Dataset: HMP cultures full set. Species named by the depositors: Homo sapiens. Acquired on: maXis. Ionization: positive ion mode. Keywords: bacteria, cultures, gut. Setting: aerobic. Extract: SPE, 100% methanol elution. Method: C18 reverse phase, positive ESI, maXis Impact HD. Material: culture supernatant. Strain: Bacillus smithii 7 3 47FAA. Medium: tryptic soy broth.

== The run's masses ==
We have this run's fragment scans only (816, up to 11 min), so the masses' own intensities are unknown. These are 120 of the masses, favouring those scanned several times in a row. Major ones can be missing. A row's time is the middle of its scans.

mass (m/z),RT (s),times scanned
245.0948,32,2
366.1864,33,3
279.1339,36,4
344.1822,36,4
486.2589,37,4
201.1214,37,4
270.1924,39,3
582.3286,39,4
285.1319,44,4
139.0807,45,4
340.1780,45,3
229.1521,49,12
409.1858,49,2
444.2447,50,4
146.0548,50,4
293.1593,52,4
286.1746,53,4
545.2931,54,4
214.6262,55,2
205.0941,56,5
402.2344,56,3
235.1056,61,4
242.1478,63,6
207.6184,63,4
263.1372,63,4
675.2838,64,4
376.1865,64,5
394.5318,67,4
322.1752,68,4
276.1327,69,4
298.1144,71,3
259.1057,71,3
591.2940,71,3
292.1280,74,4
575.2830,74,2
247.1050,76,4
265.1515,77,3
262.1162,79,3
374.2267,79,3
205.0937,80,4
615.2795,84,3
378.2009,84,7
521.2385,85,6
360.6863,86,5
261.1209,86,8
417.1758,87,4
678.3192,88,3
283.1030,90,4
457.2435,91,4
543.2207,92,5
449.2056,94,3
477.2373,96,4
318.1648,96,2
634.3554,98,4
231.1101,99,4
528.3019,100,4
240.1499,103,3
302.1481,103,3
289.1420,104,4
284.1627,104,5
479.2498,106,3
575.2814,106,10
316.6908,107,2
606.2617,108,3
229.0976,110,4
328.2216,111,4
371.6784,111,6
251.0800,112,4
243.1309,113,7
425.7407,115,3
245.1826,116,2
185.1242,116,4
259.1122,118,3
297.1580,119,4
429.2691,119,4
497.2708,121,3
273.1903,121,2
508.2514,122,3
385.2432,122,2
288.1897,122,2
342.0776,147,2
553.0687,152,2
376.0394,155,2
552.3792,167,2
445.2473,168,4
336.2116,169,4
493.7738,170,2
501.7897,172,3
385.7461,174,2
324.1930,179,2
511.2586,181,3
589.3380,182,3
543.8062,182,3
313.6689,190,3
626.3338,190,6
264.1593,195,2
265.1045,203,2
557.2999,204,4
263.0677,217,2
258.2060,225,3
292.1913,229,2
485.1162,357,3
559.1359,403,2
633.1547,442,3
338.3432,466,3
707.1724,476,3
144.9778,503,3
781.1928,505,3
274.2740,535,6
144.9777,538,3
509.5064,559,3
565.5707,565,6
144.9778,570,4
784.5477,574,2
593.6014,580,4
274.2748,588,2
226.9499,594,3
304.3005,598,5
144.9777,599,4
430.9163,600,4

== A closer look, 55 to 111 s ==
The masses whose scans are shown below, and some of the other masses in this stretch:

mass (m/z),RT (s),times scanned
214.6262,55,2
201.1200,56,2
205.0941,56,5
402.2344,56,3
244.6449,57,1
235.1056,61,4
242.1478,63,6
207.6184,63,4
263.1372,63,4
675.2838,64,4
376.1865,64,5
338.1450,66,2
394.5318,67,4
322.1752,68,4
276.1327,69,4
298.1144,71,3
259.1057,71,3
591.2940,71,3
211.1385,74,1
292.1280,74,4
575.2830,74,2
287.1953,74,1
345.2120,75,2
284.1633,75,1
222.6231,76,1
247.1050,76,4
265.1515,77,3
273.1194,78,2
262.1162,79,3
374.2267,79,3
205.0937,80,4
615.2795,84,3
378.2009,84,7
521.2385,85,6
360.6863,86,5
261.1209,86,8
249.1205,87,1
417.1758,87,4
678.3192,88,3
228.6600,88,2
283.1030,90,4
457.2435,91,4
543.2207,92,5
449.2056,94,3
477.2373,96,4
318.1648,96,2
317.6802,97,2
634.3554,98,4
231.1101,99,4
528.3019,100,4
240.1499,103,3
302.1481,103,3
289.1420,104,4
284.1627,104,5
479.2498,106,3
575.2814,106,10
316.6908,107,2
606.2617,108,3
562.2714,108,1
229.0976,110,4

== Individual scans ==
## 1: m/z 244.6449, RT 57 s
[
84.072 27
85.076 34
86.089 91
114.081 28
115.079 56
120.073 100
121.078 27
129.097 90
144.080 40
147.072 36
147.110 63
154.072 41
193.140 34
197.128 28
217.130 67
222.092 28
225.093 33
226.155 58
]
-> Not annotated.

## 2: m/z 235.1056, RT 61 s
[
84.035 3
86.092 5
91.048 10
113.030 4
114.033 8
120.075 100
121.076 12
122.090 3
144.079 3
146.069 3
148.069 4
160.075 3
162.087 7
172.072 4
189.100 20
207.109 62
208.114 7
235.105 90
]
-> Precursor loses CH2O2 to 189.100. The ion is C12H15N2O3+. A better scan would help confirm this.

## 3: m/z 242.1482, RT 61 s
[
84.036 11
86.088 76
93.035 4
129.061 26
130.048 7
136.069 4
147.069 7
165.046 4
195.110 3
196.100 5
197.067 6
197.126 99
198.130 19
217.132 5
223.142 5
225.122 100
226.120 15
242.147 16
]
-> Precursor loses NH3 to 225.122, CH3NO to 197.126. Tentative composition C11H20N3O3+. A better scan would help confirm this. Some main peaks are unassigned, so the spectrum may be mixed.

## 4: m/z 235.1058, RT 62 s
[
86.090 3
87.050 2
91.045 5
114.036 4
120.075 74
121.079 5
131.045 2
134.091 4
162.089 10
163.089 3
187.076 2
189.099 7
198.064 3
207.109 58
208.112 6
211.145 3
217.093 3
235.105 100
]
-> Precursor loses CO to 207.109. The ion is C12H15N2O3+. A better scan would help confirm this.

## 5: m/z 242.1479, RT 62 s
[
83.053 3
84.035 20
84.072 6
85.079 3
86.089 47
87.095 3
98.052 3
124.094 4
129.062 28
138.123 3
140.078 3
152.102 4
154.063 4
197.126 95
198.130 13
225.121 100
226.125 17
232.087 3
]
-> Precursor loses NH3 to 225.121, CH3NO to 197.126. Tentative composition C11H20N3O3+. A better scan would help confirm this. Some main peaks are unassigned, so the spectrum may be mixed.

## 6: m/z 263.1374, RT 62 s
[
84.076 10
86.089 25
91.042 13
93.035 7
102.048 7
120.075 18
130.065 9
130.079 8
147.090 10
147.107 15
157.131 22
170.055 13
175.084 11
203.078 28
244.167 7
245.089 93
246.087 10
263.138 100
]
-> Tentative composition C14H19N2O3+. A better scan would help confirm this. Some main peaks are unassigned, so the spectrum may be mixed.

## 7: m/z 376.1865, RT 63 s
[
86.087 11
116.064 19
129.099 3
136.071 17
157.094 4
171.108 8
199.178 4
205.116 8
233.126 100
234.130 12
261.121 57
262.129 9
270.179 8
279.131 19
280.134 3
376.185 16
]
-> Assigned ions: 261.121 C14H17N2O3+, 233.126 C13H17N2O2+. [M+H]+ of C19H25N3O5; probably Pro-Tyr-Pro, O=C(NC(Cc1ccc(O)cc1)C(=O)N1CCCC1C(=O)O)C1CCCN1 or a near isomer. Confidence 0.71.

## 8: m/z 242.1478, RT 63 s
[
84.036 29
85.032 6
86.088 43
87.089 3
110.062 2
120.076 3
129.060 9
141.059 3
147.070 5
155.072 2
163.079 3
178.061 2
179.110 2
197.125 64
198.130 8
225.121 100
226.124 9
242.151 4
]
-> Precursor loses NH3 to 225.121, CH3NO to 197.125. Tentative composition C11H20N3O3+. A better scan would help confirm this. Some main peaks are unassigned, so the spectrum may be mixed.

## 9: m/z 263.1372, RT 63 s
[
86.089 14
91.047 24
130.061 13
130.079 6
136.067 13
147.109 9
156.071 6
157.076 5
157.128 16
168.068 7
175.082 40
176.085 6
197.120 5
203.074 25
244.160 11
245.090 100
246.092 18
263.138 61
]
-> Tentative composition C14H19N2O3+. A better scan would help confirm this. Some main peaks are unassigned, so the spectrum may be mixed.

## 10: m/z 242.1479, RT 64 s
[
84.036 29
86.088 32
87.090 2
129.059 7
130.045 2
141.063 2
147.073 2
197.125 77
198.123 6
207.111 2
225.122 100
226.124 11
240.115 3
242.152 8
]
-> Precursor loses NH3 to 225.122, CH3NO to 197.125. Assigned product ions: 225.122 C11H17N2O3+, 198.123 C9H16N3O2+. Likely formula C11H19N3O3 ([M+H]+, ion C11H20N3O3+). Some main peaks are unassigned, so the spectrum may be mixed.

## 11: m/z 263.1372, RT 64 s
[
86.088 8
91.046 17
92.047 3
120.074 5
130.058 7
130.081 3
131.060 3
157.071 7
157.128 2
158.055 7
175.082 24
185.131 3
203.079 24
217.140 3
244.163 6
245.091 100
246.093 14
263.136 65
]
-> Tentative composition C14H19N2O3+. A better scan would help confirm this. Some main peaks are unassigned, so the spectrum may be mixed.

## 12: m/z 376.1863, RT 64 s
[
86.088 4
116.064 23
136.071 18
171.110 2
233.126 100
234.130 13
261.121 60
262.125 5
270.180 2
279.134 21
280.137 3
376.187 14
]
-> Assigned ions: 279.134 C14H19N2O4+, 261.121 C14H17N2O3+, 136.071 C3H10N3O3+. [M+H]+ of C19H25N3O5; probably Pro-Tyr-Pro, O=C(NC(Cc1ccc(O)cc1)C(=O)N1CCCC1C(=O)O)C1CCCN1 or a near isomer. Confidence 0.73.

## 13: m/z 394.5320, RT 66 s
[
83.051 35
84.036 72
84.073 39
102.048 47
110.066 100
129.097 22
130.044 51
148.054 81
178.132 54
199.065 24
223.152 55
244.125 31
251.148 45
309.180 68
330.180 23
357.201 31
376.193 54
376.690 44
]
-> No annotation.

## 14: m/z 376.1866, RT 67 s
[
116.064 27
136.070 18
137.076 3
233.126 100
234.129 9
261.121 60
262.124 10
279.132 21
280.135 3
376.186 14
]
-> Assigned product ions: 279.132 C14H19N2O4+, 261.121 C14H17N2O3+, 233.126 C13H17N2O2+, 136.070 C3H10N3O3+. [M+H]+ of C19H25N3O5; probably Pro-Tyr-Pro, O=C(NC(Cc1ccc(O)cc1)C(=O)N1CCCC1C(=O)O)C1CCCN1 or a near isomer. Confidence 0.73.

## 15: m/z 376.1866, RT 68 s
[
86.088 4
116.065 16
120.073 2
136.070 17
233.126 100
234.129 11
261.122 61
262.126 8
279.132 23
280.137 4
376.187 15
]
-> Fragments: 279.132 C14H19N2O4+, 261.122 C14H17N2O3+. [M+H]+ of C19H25N3O5; probably Pro-Tyr-Pro, O=C(NC(Cc1ccc(O)cc1)C(=O)N1CCCC1C(=O)O)C1CCCN1 or a near isomer. Confidence 0.73.

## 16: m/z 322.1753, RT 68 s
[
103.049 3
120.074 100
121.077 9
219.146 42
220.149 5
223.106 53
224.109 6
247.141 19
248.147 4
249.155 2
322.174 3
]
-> Precursor loses C2H5NO2 to 247.141. The ion is C16H24N3O4+. A better scan would help confirm this. Some main peaks are unassigned, so the spectrum may be mixed.

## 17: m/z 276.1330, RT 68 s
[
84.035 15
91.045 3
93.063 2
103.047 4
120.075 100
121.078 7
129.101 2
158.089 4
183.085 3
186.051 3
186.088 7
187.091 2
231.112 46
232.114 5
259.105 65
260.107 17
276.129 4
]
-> Precursor loses NH3 to 259.105, CH3NO to 231.112. Tentative composition C14H18N3O3+. A better scan would help confirm this. Some main peaks are unassigned, so the spectrum may be mixed.

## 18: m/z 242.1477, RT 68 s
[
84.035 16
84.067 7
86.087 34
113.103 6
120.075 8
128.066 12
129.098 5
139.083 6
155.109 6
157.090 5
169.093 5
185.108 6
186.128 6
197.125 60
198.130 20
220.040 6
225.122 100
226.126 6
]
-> Precursor loses NH3 to 225.122, CH3NO to 197.125. The ion is C11H20N3O3+. A better scan would help confirm this. Some main peaks are unassigned, so the spectrum may be mixed.

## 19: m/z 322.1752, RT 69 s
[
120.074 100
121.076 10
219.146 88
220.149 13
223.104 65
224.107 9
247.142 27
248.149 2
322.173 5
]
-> Precursor loses C2H5NO2 to 247.142. The ion is C16H24N3O4+. A better scan would help confirm this. Some main peaks are unassigned, so the spectrum may be mixed.

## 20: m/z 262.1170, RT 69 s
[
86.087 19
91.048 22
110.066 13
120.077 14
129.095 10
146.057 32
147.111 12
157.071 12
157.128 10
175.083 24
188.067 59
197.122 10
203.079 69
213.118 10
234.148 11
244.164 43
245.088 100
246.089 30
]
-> Tentative composition C13H16N3O3+. A better scan would help confirm this. Some main peaks are unassigned, so the spectrum may be mixed.

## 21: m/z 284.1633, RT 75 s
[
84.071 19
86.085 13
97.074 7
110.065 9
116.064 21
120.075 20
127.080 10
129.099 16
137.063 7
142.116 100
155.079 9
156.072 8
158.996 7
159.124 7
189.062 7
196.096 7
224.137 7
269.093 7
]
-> Tentative composition C18H22NO2+. A better scan would help confirm this. Some main peaks are unassigned, so the spectrum may be mixed.

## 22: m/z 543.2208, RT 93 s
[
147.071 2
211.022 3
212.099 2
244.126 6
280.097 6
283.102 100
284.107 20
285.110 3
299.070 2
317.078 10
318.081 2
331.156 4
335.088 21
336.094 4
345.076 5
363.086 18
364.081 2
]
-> Fragments: 345.076 C21H13O5+, 280.097 C17H14NO3+, 244.126 C8H19N3NaO4+. The ion is C28H32N4NaO6+. Confidence 0.98. Class: Carboxylic acids and derivatives.

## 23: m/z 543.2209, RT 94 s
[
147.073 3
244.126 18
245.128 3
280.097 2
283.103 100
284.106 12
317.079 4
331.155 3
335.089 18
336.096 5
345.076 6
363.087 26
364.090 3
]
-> Peaks explained: 363.087 C21H15O6+, 345.076 C21H13O5+, 244.126 C8H19N3NaO4+. The ion is C28H32N4NaO6+. Confidence 0.98. Class: Carboxylic acids and derivatives.

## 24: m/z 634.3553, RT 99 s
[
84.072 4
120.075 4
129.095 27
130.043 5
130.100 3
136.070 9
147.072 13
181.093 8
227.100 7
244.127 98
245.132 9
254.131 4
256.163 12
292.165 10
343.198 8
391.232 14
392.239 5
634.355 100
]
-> Peaks explained: 292.165 C15H22N3O3+, 256.163 C7H22N5O5+. Likely formula C30H47N7O8 ([M+H]+, ion C30H48N7O8+). Confidence 0.91. Class: Carboxylic acids and derivatives.
Possible structures for C30H47N7O8 [M+H]+ (probability): CC(C)C(NC(=O)C(CCCCN)NC(=O)C(N)Cc1ccc(O)cc1)C(=O)N1CCCC1C(=O)NC(CCC(N)=O)C(=O)O (in silico), p=0.21; CC(C)C(NC(=O)C(Cc1ccc(O)cc1)NC(=O)C(N)CCCCN)C(=O)N1CCCC1C(=O)NC(CCC(N)=O)C(=O)O (in silico), p=0.04; not listed, p=0.75

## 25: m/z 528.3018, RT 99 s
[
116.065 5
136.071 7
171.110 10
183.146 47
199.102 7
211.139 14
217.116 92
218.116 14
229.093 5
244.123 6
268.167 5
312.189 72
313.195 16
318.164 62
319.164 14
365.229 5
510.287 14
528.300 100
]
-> Fragments: 318.164 C13H24N3O6+, 211.139 C6H19N4O4+. Likely formula C24H41N5O8 ([M+H]+, ion C24H42N5O8+). Confidence 0.94. Class: Polypeptides.
Possible structures for C24H41N5O8 [M+H]+ (probability): CC(C)CC(NC(=O)C1CCCN1)C(=O)NC(C(=O)N1CCCC1C(=O)NC(C(=O)O)C(C)O)C(C)O (in silico), p=0.13; CCC(C)C(NC(=O)C1CCCN1)C(=O)NC(C(=O)N1CCCC1C(=O)NC(C(=O)O)C(C)O)C(C)O (in silico), p=0.05; not listed, p=0.82

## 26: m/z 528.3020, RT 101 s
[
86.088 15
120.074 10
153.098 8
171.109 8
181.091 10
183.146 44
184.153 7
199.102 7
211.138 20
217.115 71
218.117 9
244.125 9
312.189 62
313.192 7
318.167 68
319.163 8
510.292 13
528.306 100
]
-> Assigned ions: 510.292 C24H40N5O7+, 319.163 C17H23N2O4+, 312.189 C15H26N3O4+, 244.125 C5H18N5O6+, 211.138 C6H19N4O4+, 199.102 C4H15N4O5+. Likely formula C24H41N5O8 ([M+H]+, ion C24H42N5O8+). Confidence 0.91. Class: Polypeptides.
Possible structures for C24H41N5O8 [M+H]+ (probability): CCC(C)C(NC(=O)C1CCCN1)C(=O)NC(C(=O)N1CCCC1C(=O)NC(C(=O)O)C(C)O)C(C)O (in silico), p=0.08; CC(C)CC(NC(=O)C1CCCN1)C(=O)NC(C(=O)N1CCCC1C(=O)NC(C(=O)O)C(C)O)C(C)O (in silico), p=0.05; not listed, p=0.87

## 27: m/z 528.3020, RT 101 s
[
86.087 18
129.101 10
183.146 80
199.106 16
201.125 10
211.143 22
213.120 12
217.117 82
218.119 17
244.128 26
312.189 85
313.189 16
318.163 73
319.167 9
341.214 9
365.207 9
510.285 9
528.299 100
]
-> Assigned product ions: 312.189 C15H26N3O4+, 244.128 C10H18N3O4+, 217.117 C9H17N2O4+. Likely formula C24H41N5O8 ([M+H]+, ion C24H42N5O8+). Confidence 0.92. Class: Polypeptides.
Possible structures for C24H41N5O8 [M+H]+ (probability): CCC(C)C(NC(=O)C1CCCN1)C(=O)NC(C(=O)N1CCCC1C(=O)NC(C(=O)O)C(C)O)C(C)O (in silico), p=0.08; CC(C)CC(NC(=O)C1CCCN1)C(=O)NC(C(=O)N1CCCC1C(=O)NC(C(=O)O)C(C)O)C(C)O (in silico), p=0.05; not listed, p=0.87

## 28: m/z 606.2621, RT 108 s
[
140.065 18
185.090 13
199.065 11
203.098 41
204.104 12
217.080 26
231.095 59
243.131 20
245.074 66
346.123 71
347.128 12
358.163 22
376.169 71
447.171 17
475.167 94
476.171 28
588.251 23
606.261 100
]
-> Assigned ions: 588.251 C24H38N5O12+, 346.123 C13H20N3O8+, 231.095 C4H15N4O7+, 217.080 C8H13N2O5+. Likely formula C24H39N5O13 ([M+H]+, ion C24H40N5O13+). Confidence 0.98.

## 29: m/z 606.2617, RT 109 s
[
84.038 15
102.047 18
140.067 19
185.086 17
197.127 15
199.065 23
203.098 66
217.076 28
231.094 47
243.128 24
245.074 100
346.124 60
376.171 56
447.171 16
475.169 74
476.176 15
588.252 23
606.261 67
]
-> Fragments: 376.171 C15H26N3O8+, 346.124 C13H20N3O8+, 231.094 C4H15N4O7+. Likely formula C24H39N5O13 ([M+H]+, ion C24H40N5O13+). Confidence 0.97.

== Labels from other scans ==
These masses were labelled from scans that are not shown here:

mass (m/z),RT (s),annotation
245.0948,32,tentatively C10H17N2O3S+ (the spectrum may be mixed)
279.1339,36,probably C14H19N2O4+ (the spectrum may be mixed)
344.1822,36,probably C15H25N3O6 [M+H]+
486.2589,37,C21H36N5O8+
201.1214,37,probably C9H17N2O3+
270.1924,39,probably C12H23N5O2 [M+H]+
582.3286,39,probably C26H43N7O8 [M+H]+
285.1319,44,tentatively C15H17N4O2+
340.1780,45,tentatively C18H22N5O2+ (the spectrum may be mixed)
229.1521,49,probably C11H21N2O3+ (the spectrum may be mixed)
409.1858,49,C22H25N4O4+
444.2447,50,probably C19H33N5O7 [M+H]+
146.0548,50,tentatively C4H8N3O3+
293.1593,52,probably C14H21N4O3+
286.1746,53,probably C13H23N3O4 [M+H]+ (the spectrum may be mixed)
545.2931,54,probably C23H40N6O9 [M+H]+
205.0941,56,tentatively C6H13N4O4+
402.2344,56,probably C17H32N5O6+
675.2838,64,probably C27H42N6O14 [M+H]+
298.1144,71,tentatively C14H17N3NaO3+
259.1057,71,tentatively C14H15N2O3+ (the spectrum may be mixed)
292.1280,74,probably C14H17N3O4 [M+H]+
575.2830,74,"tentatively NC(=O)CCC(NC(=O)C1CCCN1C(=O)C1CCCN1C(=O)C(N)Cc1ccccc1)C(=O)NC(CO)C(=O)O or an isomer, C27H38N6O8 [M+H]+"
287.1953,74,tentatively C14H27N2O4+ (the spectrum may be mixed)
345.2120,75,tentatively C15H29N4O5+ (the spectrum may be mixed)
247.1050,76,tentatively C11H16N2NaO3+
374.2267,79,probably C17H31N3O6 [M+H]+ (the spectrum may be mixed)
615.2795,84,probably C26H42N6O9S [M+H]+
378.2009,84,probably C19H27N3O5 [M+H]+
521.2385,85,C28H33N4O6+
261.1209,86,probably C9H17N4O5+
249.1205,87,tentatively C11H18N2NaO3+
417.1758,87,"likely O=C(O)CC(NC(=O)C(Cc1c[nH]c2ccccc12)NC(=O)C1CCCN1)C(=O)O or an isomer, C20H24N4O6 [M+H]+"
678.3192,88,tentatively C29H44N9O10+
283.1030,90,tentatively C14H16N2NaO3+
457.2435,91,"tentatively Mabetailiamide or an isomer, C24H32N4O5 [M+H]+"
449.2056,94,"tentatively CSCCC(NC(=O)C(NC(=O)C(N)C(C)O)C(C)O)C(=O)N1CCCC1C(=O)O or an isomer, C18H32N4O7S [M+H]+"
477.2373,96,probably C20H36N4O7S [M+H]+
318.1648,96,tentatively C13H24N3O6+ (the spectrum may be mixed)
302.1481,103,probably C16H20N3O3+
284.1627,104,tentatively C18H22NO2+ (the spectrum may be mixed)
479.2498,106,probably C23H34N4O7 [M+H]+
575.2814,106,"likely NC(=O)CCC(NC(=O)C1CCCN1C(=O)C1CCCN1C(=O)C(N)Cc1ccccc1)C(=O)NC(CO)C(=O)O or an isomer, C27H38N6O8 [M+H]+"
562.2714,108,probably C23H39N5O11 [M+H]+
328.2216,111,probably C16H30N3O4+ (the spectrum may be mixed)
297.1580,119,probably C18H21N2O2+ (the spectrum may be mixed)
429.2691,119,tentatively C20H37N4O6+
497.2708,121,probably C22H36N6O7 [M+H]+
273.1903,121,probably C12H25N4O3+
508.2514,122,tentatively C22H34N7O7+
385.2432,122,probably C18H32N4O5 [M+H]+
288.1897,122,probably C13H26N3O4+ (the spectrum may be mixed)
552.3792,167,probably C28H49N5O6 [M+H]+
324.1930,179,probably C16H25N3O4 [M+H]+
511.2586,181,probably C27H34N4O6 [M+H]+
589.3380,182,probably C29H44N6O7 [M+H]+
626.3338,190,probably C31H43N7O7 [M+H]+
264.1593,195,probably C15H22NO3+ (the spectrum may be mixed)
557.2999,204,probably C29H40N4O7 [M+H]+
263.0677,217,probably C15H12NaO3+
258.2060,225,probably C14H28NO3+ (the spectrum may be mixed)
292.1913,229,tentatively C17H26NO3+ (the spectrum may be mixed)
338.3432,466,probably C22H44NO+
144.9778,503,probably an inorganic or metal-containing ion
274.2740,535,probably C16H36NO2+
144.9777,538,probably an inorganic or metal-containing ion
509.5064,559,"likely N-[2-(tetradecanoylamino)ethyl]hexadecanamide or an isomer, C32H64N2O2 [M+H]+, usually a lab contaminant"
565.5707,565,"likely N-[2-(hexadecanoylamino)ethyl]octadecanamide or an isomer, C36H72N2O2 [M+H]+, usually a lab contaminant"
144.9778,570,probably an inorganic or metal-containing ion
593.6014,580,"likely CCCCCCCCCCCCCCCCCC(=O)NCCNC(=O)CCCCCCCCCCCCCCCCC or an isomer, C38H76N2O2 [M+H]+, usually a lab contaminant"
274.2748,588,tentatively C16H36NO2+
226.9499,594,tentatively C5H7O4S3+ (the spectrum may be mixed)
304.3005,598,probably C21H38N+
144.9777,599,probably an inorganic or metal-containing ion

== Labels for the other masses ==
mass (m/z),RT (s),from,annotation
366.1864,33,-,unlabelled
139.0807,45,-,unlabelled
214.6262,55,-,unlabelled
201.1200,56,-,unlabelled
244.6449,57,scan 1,unlabelled
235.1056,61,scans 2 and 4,probably C12H15N2O3+
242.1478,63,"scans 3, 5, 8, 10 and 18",probably C11H19N3O3 [M+H]+ (the spectrum may be mixed)
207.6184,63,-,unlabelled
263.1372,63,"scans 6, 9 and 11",tentatively C14H19N2O3+ (the spectrum may be mixed)
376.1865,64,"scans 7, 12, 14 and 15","likely Pro-Tyr-Pro or an isomer, C19H25N3O5 [M+H]+"
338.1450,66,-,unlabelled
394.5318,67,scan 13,unlabelled
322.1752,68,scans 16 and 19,probably C16H24N3O4+ (the spectrum may be mixed)
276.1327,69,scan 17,tentatively C14H18N3O3+ (the spectrum may be mixed)
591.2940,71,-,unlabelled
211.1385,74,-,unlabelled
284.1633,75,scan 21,tentatively C18H22NO2+ (the spectrum may be mixed)
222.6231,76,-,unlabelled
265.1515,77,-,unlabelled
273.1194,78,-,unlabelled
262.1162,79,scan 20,tentatively C13H16N3O3+ (the spectrum may be mixed)
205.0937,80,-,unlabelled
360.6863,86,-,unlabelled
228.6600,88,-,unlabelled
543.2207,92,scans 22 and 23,C28H32N4NaO6+
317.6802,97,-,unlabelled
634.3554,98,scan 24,probably C30H47N7O8 [M+H]+
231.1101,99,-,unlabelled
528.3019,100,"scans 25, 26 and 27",probably C24H41N5O8 [M+H]+
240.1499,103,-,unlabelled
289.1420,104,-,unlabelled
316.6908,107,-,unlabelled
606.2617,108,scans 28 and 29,probably C24H39N5O13 [M+H]+
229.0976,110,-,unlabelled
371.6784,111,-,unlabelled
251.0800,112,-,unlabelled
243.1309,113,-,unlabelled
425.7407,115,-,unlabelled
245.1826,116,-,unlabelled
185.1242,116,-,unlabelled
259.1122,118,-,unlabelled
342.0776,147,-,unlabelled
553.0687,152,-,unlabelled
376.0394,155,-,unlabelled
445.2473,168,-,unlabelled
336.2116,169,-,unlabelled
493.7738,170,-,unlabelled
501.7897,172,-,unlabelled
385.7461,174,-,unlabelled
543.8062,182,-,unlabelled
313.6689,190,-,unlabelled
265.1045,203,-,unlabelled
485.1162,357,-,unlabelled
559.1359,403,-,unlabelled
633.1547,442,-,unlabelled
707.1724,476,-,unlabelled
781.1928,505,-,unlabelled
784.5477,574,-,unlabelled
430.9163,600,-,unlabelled